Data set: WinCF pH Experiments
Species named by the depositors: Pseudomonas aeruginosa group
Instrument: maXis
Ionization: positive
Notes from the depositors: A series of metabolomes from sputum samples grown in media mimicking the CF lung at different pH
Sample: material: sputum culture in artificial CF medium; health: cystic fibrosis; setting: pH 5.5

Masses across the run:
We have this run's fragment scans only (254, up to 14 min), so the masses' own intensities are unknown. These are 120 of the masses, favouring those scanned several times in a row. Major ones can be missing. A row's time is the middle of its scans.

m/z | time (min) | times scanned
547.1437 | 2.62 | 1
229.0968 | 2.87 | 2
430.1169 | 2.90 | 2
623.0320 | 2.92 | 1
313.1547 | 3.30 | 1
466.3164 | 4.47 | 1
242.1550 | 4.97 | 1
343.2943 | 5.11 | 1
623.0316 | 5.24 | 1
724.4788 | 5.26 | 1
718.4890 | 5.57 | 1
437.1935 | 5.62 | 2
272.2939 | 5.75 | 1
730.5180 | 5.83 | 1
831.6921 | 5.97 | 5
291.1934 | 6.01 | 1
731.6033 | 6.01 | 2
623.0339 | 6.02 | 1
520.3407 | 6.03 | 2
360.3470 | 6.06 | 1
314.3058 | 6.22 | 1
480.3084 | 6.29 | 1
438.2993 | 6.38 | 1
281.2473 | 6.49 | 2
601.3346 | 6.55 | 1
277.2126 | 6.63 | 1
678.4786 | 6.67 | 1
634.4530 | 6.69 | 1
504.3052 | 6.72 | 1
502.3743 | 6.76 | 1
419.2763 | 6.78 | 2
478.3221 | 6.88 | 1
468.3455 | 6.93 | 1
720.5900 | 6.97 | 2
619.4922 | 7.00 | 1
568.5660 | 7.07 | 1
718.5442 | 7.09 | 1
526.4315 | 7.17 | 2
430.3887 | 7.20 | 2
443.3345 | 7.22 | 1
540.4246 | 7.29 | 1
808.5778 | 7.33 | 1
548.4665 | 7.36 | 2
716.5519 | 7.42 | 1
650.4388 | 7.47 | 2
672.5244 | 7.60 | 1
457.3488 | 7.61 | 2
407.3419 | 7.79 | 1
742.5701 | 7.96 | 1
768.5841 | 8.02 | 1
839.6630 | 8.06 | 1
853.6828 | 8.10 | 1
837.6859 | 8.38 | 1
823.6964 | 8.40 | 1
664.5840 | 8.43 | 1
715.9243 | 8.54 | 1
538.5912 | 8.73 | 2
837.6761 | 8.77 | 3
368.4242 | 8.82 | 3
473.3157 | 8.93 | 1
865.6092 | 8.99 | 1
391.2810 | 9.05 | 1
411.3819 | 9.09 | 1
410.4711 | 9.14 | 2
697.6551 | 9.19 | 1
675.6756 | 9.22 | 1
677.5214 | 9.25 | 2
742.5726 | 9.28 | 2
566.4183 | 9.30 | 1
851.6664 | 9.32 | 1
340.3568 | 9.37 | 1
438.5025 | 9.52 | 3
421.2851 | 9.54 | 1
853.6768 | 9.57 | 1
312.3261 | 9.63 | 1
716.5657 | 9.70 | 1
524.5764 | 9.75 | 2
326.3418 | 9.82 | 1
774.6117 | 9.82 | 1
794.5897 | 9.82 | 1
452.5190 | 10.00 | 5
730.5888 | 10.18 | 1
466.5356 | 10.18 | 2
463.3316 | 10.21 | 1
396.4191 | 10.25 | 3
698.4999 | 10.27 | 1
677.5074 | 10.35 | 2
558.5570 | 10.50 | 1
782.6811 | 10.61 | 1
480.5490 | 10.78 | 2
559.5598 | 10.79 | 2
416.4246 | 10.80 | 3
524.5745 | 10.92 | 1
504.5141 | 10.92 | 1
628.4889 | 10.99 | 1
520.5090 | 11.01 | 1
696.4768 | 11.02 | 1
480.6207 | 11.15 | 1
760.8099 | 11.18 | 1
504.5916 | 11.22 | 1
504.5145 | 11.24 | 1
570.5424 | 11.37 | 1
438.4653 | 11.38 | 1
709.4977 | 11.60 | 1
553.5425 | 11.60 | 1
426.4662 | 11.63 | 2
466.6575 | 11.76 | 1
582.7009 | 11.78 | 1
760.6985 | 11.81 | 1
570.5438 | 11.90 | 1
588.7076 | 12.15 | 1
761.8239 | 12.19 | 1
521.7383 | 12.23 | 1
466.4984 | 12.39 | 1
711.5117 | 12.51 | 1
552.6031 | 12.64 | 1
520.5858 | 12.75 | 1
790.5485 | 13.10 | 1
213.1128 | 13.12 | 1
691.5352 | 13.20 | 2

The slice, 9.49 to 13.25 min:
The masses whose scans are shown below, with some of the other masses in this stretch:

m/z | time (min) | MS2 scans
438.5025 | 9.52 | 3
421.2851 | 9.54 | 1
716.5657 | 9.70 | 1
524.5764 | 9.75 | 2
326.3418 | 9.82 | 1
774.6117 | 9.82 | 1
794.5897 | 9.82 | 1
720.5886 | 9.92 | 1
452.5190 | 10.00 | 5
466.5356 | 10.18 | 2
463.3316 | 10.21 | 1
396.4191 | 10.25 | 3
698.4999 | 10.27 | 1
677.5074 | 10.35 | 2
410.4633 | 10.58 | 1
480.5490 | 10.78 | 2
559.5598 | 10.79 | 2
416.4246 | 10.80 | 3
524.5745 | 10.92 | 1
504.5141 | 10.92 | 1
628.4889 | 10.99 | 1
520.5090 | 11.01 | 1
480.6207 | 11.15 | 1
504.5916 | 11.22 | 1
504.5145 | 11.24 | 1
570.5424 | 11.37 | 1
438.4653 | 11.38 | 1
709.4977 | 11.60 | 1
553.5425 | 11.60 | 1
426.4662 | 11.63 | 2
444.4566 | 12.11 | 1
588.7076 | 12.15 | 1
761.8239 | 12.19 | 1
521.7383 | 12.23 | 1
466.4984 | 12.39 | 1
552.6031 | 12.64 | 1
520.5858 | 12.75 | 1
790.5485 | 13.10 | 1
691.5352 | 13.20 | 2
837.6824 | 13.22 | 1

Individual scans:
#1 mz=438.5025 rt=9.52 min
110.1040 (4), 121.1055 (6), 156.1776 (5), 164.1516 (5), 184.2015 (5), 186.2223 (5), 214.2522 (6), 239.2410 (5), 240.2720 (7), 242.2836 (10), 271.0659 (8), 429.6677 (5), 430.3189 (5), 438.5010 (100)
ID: Ion formula probably C30H64N+.

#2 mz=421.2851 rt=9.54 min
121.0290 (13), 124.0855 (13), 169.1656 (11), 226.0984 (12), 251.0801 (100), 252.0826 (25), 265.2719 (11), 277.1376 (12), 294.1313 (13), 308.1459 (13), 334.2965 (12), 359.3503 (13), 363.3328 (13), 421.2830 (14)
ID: Ion C27H37N2O2+, likely [M+H]+ of C27H36N2O2; structure open.

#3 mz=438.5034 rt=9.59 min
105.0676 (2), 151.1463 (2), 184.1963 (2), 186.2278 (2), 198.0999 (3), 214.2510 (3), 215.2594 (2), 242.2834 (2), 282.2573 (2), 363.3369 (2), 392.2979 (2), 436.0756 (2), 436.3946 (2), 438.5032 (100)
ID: Ion formula probably C30H64N+.

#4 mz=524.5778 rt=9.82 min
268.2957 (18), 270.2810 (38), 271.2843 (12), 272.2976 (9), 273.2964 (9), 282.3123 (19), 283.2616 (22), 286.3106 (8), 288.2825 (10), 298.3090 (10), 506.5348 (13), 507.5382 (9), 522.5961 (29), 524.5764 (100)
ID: Ion formula probably C35H74NO+. This scan alone may not settle the call.

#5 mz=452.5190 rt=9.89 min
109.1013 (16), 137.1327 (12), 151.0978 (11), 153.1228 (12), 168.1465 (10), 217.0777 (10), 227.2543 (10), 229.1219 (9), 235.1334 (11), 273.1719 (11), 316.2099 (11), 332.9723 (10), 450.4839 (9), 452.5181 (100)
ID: Ion formula probably C31H66N+.

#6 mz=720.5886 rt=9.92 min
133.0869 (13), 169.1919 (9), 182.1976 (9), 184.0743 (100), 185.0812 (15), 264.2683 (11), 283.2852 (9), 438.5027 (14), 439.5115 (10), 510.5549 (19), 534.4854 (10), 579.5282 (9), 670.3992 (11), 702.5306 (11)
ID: ether phosphatidylcholine; PC O-32:0; C40H82NO7P; [M+H]+.
Assigned peaks: 438.5027: C30H64N+; 264.2683: C18H34N+; 185.0812: C9H13O4+

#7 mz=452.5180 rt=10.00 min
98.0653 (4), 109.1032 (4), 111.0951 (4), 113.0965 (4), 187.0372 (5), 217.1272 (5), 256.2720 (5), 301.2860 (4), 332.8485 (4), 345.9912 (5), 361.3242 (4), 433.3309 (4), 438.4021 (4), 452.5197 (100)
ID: Ion formula probably C31H66N+. This scan alone may not settle the call.

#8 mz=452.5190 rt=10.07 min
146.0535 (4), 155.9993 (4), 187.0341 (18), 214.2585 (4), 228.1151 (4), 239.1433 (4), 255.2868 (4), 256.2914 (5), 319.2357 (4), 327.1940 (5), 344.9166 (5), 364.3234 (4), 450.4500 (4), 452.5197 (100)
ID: Ion formula probably C31H66N+. This scan alone may not settle the call.

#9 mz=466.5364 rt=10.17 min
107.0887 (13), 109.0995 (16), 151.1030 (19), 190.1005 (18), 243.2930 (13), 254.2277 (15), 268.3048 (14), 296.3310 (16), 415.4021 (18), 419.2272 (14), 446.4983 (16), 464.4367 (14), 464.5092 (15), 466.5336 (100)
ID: Ion formula probably C32H68N+. This scan alone may not settle the call. Much of the strong signal is not assigned to this ion.

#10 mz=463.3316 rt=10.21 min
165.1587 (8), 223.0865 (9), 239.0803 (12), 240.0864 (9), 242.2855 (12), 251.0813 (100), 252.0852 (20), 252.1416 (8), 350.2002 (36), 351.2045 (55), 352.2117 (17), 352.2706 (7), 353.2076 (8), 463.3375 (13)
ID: Ion C30H43N2O2+, likely [M+H]+ of C30H42N2O2; structure open.
Assigned peaks: 351.2045: C22H27N2O2+ loss of C8H16; 350.2002: C22H26N2O2+•; 251.0813: C15H11N2O2+; 242.2855: C16H36N+; 239.0803: C14H11N2O2+; 223.0865: C14H11N2O+
Chance of each structure for C30H42N2O2 [M+H]+: 0.25 1,4-bis(2-ethylhexylamino)anthracene-9,10-dione, CCCCC(CC)CNc1ccc(NCC(CC)CCCC)c2c1C(=O)c1ccccc1C2=O; 0.10 1,4-bis(octylamino)anthracene-9,10-dione, CCCCCCCCNc1ccc(NCCCCCCCC)c2c1C(=O)c1ccccc1C2=O; 0.05 1-(2-ethylhexylamino)-4-(octylamino)anthracene-9,10-dione, CCCCCCCCNc1ccc(NCC(CC)CCCC)c2c1C(=O)c1ccccc1C2=O; 0.05 1,5-bis(octylamino)anthracene-9,10-dione, CCCCCCCCNc1cccc2c1C(=O)c1cccc(NCCCCCCCC)c1C2=O; 0.04 1,8-bis(octylamino)anthracene-9,10-dione, CCCCCCCCNc1cccc2c1C(=O)c1c(NCCCCCCCC)cccc1C2=O; 0.51 something else

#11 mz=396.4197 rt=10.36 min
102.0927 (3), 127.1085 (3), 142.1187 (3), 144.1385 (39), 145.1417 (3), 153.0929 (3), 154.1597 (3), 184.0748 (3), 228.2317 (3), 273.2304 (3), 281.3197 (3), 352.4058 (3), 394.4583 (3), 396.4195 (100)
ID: Ion formula probably C26H54NO+.
Assigned peaks: 396.4195: C26H54NO+ (precursor); 281.3197: C20H41+ loss of C6H13NO; 228.2317: C14H30NO+ loss of C12H24; 154.1597: C10H20N+; 144.1385: C8H18NO+

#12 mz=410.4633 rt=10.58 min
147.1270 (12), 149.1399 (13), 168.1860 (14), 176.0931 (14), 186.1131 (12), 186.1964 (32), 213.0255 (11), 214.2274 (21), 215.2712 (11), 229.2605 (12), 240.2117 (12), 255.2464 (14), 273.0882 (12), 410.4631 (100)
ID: Low-mass fragments fit 149.1399 C5H17N4O+.

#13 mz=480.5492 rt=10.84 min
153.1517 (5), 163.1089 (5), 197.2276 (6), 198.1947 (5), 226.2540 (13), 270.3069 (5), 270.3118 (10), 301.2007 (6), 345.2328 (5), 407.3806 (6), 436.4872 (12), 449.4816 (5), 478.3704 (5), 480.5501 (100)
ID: Ion formula probably C33H70N+.

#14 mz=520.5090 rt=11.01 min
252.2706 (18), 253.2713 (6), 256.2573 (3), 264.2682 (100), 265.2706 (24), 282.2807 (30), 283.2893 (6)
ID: [M+H-H2O]+ of Cer 18:1;O2/16:0, C34H67NO3 (rule-based lipid annotation). Double-bond positions are not determined.
Assigned peaks: 282.2807: C18H36NO+; 264.2682: C18H34N+

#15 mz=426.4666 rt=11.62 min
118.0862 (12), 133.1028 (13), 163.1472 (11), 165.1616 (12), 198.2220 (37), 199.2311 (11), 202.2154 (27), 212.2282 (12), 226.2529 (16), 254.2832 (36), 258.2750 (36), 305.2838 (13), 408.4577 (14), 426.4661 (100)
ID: Ion formula probably C28H60NO+.

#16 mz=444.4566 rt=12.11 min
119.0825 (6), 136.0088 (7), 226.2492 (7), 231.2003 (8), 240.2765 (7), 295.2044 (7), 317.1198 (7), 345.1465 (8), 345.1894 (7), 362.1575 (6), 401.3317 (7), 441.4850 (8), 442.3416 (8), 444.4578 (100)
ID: Ion formula probably C31H58N+.

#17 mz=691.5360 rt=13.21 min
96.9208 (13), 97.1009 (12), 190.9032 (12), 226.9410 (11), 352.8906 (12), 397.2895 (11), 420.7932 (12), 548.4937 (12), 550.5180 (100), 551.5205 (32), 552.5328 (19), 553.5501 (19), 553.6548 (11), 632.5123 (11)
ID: Ion formula probably C37H76N2O7P+. This scan alone may not settle the call.
Assigned peaks: 552.5328: C35H70NO3+ loss of C2H6NO4P; 550.5180: C35H68NO3+ loss of C2H8NO4P; 97.1009: C7H13+

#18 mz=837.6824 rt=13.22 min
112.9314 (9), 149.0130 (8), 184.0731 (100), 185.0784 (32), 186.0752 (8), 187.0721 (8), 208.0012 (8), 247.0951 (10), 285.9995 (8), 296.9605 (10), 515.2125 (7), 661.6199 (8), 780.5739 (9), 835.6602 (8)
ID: Ion C49H94N2O6P+, likely [M+H]+ of C49H93N2O6P; structure open.
Assigned peaks: 661.6199: C42H81N2O3+ loss of C7H13O3P; 208.0012: C5H7NO6P+; 184.0731: C5H15NO4P+

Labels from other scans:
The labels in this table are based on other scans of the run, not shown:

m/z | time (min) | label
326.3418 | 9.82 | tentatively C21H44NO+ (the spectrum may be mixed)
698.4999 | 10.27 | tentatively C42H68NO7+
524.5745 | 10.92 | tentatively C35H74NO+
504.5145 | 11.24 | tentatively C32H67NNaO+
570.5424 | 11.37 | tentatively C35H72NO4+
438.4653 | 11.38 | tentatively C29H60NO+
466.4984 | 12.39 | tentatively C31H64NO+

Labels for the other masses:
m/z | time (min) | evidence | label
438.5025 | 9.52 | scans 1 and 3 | tentatively C30H64N+
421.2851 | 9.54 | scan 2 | probably C27H36N2O2 [M+H]+
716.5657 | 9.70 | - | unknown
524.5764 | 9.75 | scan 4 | tentatively C35H74NO+
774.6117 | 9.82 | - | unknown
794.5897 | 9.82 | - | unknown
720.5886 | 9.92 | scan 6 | PC O-32:0, C40H82NO7P [M+H]+
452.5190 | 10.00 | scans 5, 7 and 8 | tentatively C31H66N+
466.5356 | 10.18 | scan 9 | tentatively C32H68N+ (the spectrum may be mixed)
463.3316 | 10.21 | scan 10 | probably C30H42N2O2 [M+H]+
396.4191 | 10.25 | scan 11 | tentatively C26H54NO+
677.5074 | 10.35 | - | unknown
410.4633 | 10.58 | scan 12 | unknown
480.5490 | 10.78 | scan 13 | tentatively C33H70N+
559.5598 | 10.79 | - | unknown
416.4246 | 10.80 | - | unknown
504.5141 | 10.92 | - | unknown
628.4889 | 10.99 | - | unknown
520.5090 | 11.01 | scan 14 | Cer 18:1;O2/16:0, C34H67NO3 [M+H-H2O]+
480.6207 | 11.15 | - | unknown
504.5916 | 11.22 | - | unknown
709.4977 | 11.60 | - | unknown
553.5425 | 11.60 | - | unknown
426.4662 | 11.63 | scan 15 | tentatively C28H60NO+
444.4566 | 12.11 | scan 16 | tentatively C31H58N+
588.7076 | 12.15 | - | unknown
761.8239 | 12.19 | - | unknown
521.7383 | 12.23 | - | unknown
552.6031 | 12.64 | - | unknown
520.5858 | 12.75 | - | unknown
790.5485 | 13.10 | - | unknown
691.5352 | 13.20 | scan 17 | tentatively C37H76N2O7P+
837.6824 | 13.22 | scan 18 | probably C49H93N2O6P [M+H]+